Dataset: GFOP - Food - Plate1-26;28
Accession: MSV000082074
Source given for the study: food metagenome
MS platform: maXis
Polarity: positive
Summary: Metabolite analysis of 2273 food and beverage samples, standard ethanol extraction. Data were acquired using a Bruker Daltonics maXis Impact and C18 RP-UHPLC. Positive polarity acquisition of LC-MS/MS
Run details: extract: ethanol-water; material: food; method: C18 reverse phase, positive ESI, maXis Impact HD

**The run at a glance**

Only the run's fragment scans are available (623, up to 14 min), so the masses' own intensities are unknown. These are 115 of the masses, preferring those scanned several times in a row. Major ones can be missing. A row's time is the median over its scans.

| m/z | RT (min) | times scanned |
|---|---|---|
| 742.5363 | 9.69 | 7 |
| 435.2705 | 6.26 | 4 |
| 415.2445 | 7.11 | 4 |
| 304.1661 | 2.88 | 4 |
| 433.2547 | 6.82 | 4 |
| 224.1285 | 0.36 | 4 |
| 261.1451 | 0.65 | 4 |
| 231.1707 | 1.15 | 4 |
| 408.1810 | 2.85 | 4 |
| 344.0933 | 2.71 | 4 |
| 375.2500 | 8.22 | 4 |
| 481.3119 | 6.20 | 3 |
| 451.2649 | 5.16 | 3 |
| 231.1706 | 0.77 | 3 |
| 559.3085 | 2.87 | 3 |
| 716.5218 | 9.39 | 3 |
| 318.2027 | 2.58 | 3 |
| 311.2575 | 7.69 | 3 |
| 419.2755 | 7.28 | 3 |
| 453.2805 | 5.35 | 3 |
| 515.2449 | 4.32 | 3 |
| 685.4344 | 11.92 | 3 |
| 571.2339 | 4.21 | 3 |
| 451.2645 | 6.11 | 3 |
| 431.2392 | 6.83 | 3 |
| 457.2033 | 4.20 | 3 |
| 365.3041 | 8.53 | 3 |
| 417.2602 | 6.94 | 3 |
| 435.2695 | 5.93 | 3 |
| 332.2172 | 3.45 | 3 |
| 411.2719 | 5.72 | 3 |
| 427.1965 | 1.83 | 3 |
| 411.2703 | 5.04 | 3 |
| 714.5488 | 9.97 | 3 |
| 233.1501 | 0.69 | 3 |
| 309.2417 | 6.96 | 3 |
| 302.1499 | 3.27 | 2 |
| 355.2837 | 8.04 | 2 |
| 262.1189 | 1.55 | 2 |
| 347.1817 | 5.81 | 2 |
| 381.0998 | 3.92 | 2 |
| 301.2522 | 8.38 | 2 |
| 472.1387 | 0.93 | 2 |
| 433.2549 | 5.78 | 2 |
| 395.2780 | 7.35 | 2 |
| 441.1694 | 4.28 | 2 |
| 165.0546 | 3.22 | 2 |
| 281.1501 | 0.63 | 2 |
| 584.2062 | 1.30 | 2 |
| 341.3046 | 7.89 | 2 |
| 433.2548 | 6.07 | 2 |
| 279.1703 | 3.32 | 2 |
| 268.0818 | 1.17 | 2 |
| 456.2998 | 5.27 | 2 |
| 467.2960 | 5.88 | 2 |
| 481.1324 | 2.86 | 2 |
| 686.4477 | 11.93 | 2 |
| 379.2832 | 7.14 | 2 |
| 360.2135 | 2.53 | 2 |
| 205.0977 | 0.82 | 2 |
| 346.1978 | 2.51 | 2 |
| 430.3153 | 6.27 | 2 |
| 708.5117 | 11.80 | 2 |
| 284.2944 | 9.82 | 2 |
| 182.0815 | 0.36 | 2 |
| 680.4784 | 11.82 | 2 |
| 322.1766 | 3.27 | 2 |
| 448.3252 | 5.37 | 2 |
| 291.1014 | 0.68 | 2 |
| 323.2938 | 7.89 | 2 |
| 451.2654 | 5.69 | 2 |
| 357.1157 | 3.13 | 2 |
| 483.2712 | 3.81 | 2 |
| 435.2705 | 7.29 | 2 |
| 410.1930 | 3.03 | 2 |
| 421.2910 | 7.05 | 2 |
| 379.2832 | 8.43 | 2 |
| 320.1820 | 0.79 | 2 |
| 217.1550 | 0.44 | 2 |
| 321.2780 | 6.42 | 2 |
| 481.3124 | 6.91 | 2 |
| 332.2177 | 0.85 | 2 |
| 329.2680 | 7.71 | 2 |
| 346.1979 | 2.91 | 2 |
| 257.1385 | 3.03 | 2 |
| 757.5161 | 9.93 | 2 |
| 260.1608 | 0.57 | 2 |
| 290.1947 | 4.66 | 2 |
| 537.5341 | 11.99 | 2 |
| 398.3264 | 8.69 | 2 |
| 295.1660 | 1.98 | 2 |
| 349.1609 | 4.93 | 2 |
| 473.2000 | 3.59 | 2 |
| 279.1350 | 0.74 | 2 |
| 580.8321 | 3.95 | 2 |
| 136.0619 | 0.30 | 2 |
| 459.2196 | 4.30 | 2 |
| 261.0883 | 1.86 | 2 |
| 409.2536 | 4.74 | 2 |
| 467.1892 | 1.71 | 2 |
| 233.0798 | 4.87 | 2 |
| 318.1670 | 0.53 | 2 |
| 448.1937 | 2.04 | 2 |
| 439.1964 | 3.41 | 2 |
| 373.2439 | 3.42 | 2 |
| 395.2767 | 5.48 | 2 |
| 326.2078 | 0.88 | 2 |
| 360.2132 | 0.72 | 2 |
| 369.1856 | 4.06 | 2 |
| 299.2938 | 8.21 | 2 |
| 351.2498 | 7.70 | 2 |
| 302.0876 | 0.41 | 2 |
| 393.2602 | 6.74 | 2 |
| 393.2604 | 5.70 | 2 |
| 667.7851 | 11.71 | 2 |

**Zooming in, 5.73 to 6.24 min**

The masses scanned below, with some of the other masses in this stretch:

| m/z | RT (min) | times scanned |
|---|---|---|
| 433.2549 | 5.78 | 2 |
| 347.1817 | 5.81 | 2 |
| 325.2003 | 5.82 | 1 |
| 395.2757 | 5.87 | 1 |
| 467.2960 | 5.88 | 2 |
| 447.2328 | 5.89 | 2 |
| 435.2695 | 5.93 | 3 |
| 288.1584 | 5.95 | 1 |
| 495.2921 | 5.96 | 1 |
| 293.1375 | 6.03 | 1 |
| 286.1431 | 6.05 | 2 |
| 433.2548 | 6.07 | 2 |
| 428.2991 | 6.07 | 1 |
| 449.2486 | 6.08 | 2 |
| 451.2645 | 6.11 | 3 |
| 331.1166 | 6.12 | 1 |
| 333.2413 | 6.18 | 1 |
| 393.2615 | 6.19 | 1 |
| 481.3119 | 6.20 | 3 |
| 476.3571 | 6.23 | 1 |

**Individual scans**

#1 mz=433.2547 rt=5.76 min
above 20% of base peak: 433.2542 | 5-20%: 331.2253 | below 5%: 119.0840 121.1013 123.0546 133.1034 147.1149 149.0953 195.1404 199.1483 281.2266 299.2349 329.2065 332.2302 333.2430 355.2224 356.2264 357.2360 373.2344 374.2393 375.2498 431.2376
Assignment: C23H38NaO6+; most likely C23H38O6 as [M+Na]+. No structure assigned. Estimated probability 0.94.
Assigned peaks: 121.1013: C9H13+ | 199.1483: C15H19+ | 329.2065: C19H30NaO3+ | 355.2224: C21H32NaO3+ (C2H6O3 lost) | 373.2344: C21H34NaO4+ (C2H4O2 lost) | 433.2542: C23H38NaO6+ precursor

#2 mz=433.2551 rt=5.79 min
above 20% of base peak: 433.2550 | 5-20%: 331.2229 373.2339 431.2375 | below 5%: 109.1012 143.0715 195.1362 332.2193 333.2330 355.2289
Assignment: C23H38NaO6+; most likely C23H38O6 as [M+Na]+. No structure assigned. Estimated probability 0.93.
Assigned peaks: 109.1012: C8H13+ | 143.0715: C7H11O3+ | 331.2229: C19H32NaO3+ | 355.2289: C23H31O3+ | 373.2339: C21H34NaO4+ (C2H4O2 lost) | 433.2550: C23H38NaO6+ precursor

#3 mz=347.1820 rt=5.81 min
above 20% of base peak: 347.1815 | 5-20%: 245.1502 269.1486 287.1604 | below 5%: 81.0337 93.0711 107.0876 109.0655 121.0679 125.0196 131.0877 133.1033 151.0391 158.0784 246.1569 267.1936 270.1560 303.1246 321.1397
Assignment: Losses from the precursor: C2H4O2 to 287.1604. Small ions: 93.0711 C7H9+. No formula scored well. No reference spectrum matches.

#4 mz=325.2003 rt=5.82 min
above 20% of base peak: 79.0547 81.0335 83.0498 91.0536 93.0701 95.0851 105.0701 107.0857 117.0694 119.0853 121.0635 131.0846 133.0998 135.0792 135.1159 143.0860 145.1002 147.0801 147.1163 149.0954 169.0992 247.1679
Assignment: The ion is C18H29O5+. Estimated probability 0.93.
Assigned peaks: 79.0547: C6H7+ | 81.0335: C5H5O+ | 83.0498: C5H7O+ | 91.0536: C7H7+ | 93.0701: C7H9+ | 95.0851: C7H11+ | 105.0701: C8H9+ | 107.0857: C8H11+ | 117.0694: C9H9+ | 119.0853: C9H11+ | 121.0635: C8H9O+ | 131.0846: C10H11+ | 133.0998: C10H13+ | 135.0792: C9H11O+ | 135.1159: C10H15+ | 143.0860: C11H11+ | 145.1002: C11H13+ | 147.0801: C10H11O+ | 147.1163: C11H15+ | 149.0954: C10H13O+ | 247.1679: C16H23O2+ (C2H6O3 lost)

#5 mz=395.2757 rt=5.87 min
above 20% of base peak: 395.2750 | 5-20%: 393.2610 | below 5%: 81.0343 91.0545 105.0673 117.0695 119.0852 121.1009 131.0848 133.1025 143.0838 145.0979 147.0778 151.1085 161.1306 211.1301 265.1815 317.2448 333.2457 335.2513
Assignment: Small ions: 91.0545 C7H7+. Tentative formulas, best first: C18H39N2O7+ 0.14. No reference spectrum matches.

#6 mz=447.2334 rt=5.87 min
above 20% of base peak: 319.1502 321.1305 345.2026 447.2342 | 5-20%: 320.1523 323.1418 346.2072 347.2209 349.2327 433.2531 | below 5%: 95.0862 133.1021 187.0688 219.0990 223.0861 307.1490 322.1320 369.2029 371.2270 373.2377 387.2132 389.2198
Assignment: Losses from the precursor: C2H4O2 to 387.2132. Small ions: 95.0862 C7H11+. No formula scored well. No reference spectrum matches.

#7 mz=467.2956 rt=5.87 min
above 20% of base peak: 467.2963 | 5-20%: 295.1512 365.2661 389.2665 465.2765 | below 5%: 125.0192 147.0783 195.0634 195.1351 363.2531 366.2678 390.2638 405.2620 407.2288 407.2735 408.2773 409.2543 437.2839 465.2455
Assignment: C24H44NaO7+; most likely C24H44O7 as [M+Na]+. No structure assigned. Estimated probability 0.74.
Assigned peaks: 125.0192: C4H6NaO3+ | 147.0783: C8H12NaO+ | 195.1351: C10H20NaO2+ | 295.1512: C14H24NaO5+ | 407.2735: C22H40NaO5+ (C2H4O2 lost) | 437.2839: C23H42NaO6+ (CH2O lost) | 467.2963: C24H44NaO7+ precursor

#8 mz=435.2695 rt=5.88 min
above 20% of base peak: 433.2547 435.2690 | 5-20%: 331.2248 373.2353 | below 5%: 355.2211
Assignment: Best ion formula, uncertain: C23H40NaO6+.

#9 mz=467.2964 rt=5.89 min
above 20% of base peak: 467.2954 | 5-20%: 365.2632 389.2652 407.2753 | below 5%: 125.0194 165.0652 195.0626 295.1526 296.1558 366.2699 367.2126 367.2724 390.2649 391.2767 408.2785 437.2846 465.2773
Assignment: C24H44NaO7+; most likely C24H44O7 as [M+Na]+. No structure assigned. Estimated probability 0.76.
Assigned peaks: 125.0194: C4H6NaO3+ | 195.0626: C8H12NaO4+ | 295.1526: C14H24NaO5+ | 365.2632: C20H38NaO4+ | 367.2126: C18H32NaO6+ | 407.2753: C22H40NaO5+ (C2H4O2 lost) | 437.2846: C23H42NaO6+ (CH2O lost) | 467.2954: C24H44NaO7+ precursor

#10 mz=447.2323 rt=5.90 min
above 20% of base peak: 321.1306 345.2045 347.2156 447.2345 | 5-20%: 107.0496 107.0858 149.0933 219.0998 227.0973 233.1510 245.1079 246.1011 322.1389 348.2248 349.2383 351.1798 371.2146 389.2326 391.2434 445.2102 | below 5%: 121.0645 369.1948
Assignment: Small ions: 107.0858 C8H11+. No formula scored well. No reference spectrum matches.

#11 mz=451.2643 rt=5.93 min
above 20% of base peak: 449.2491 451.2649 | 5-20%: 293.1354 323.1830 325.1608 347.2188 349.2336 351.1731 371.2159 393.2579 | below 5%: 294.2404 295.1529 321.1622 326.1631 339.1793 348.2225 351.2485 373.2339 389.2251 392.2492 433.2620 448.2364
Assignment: Tentative formulas, best first: C20H39N2O9+ 0.11. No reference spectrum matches.

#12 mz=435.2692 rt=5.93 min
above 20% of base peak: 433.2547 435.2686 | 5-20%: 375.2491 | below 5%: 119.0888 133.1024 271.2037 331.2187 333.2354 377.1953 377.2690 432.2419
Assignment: Best ion formula, uncertain: C23H40NaO6+.

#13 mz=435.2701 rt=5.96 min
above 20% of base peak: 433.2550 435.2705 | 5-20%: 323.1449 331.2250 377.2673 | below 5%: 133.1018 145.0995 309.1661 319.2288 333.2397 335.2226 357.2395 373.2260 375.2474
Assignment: Best ion formula, uncertain: C23H40NaO6+. Estimated probability 0.79.
Assigned peaks: 133.1018: C10H13+ | 309.1661: C15H26NaO5+ | 319.2288: C20H31O3+ | 323.1449: C15H24NaO6+ | 375.2474: C21H36NaO4+ (C2H4O2 lost) | 435.2705: C23H40NaO6+ precursor

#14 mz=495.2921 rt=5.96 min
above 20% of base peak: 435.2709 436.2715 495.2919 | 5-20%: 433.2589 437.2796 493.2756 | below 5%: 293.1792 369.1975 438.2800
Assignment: C25H44NaO8+; most likely C25H44O8 as [M+Na]+. No structure assigned. Estimated probability 0.92.
Assigned peaks: 435.2709: C23H40NaO6+ (C2H4O2 lost) | 495.2919: C25H44NaO8+ precursor

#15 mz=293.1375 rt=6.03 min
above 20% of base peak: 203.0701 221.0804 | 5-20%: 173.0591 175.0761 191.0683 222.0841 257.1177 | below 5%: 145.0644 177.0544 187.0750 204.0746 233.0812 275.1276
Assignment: The ion is C16H21O5+. Estimated probability 1.00.
Assigned peaks: 173.0591: C11H9O2+ | 175.0761: C11H11O2+ | 191.0683: C11H11O3+ | 203.0701: C12H11O3+ (C4H10O2 lost) | 221.0804: C12H13O4+ (C4H8O lost) | 233.0812: C13H13O4+ (C3H8O lost) | 257.1177: C16H17O3+ (2 H2O lost) | 275.1276: C16H19O4+ (H2O lost)
Ranked candidates for C16H20O5 [M+H]+: Coriandrone B, COc1cc2c(c3c1CC(O)C(C)(C)O3)C(=O)OC(C)C2 0.15 | C=C(C)C(O)Cc1c(OC)cc2c(c1O)C(=O)OC(C)C2 0.07 | COc1cc2c(c(O)c1CC1OC1(C)C)C(=O)OC(C)C2 (in silico) 0.05 | Coriandrone A, COc1cc2c(c3c1CC(C(C)(C)O)O3)C(=O)OC(C)C2 0.05 | none of these 0.68

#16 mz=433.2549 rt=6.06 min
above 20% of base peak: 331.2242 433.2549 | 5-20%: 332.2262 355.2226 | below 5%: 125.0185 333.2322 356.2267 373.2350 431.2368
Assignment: C23H38NaO6+; most likely C23H38O6 as [M+Na]+. No structure assigned. Estimated probability 0.97.
Assigned peaks: 355.2226: C21H32NaO3+ (C2H6O3 lost) | 373.2350: C21H34NaO4+ (C2H4O2 lost) | 433.2549: C23H38NaO6+ precursor

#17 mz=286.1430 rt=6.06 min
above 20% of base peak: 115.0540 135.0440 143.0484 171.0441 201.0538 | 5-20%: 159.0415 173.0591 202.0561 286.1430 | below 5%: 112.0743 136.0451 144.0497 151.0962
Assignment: C17H19NO3, seen as [M+H]+. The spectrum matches Piperine, O=C(C=CC=Cc1ccc2c(c1)OCO2)N1CCCCC1 (MSI level 2).
Assigned peaks: 112.0743: C6H10NO+ | 115.0540: C9H7+ | 135.0440: C8H7O2+ | 143.0484: C10H7O+ | 171.0441: C11H7O2+ | 173.0591: C11H9O2+ | 201.0538: C12H9O3+ (C5H11N lost) | 286.1430: C17H20NO3+ precursor

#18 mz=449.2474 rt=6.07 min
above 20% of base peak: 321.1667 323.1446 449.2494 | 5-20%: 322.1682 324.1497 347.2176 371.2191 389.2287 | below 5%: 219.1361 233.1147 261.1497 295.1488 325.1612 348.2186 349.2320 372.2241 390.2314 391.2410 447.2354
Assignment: Losses from the precursor: C2H4O2 to 389.2287. Tentative formulas, best first: C24H37N2O4S+ 0.08. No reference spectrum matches.

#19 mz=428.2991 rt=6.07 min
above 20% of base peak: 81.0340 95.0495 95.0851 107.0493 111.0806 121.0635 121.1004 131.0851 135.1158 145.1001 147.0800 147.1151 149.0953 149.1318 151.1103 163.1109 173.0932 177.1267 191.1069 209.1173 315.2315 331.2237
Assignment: Comes out with scan 16, and together they fit one molecule, C23H38O6, as [M+Na]+ there and [M+NH4]+ here. The ion is then C23H42NO6+.
Assigned peaks: 81.0340: C5H5O+ | 95.0495: C6H7O+ | 95.0851: C7H11+ | 107.0493: C7H7O+ | 111.0806: C7H11O+ | 121.0635: C8H9O+ | 121.1004: C9H13+ | 131.0851: C10H11+ | 135.1158: C10H15+ | 145.1001: C11H13+ | 147.0800: C10H11O+ | 147.1151: C11H15+ | 149.0953: C10H13O+ | 149.1318: C11H17+ | 151.1103: C10H15O+ | 163.1109: C11H15O+ | 177.1267: C12H17O+ | 191.1069: C12H15O2+ | 209.1173: C12H17O3+ | 315.2315: C21H31O2+ | 331.2237: C21H31O3+

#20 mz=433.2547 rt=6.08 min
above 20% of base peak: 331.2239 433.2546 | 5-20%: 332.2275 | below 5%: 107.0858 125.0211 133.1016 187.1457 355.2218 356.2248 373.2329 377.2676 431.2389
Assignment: C23H38NaO6+; most likely C23H38O6 as [M+Na]+. No structure assigned. Estimated probability 0.94.
Assigned peaks: 355.2218: C21H32NaO3+ (C2H6O3 lost) | 373.2329: C21H34NaO4+ (C2H4O2 lost) | 433.2546: C23H38NaO6+ precursor

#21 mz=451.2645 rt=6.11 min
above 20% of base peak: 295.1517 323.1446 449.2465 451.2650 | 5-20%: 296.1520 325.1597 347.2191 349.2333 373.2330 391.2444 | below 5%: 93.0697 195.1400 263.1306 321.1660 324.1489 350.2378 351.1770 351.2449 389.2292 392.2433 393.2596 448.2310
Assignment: Best ion formula, uncertain: C23H40NaO7+. Estimated probability 0.51.
Assigned peaks: 93.0697: C7H9+ | 195.1400: C12H19O2+ | 321.1660: C16H26NaO5+ | 323.1446: C15H24NaO6+ | 325.1597: C15H26NaO6+ | 349.2333: C19H34NaO4+ | 351.1770: C17H28NaO6+ | 373.2330: C21H34NaO4+ (C2H6O3 lost) | 391.2444: C21H36NaO5+ (C2H4O2 lost) | 451.2650: C23H40NaO7+ precursor

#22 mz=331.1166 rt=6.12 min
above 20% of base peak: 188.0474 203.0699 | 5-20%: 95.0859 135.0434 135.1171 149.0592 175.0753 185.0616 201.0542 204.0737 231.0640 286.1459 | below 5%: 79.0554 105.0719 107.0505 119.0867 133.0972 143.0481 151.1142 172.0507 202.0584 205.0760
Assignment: C18H19O6+; most likely C18H18O6 as [M+H]+. No structure assigned. Estimated probability 0.90.
Assigned peaks: 95.0859: C7H11+ | 107.0505: C7H7O+ | 119.0867: C9H11+ | 135.0434: C8H7O2+ | 135.1171: C10H15+ | 143.0481: C10H7O+ | 149.0592: C9H9O2+ | 175.0753: C11H11O2+ | 185.0616: C12H9O2+ | 201.0542: C12H9O3+ | 203.0699: C12H11O3+ | 231.0640: C13H11O4+

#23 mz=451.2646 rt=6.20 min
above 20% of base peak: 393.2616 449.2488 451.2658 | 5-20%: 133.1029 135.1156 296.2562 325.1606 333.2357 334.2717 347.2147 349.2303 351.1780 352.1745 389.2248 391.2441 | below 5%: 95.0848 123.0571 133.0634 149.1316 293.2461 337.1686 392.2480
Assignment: Losses from the precursor: C2H4O2 to 391.2441. No formula scored well. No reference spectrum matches.

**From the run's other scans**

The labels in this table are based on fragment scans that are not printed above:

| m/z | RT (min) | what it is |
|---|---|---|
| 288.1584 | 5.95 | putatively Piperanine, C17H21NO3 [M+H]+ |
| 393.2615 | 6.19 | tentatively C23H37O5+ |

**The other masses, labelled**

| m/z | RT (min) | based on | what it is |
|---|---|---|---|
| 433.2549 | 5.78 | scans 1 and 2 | probably C23H38O6 [M+Na]+ |
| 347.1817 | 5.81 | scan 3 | unassigned |
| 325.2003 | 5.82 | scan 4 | C18H29O5+ |
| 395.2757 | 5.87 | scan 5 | unassigned |
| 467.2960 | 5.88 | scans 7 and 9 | probably C24H44O7 [M+Na]+ |
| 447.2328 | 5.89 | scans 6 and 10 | unassigned |
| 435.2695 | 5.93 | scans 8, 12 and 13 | tentatively C23H40NaO6+ |
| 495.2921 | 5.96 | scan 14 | probably C25H44O8 [M+Na]+ |
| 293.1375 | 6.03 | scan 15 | C16H21O5+ |
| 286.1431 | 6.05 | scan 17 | putatively Piperine, C17H19NO3 [M+H]+ |
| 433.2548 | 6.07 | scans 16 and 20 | probably C23H38O6 [M+Na]+ |
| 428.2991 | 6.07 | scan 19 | tentatively C23H42NO6+ |
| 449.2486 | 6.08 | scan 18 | unassigned |
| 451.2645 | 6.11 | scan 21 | tentatively C23H40NaO7+ |
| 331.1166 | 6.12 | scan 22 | probably C18H18O6 [M+H]+ |
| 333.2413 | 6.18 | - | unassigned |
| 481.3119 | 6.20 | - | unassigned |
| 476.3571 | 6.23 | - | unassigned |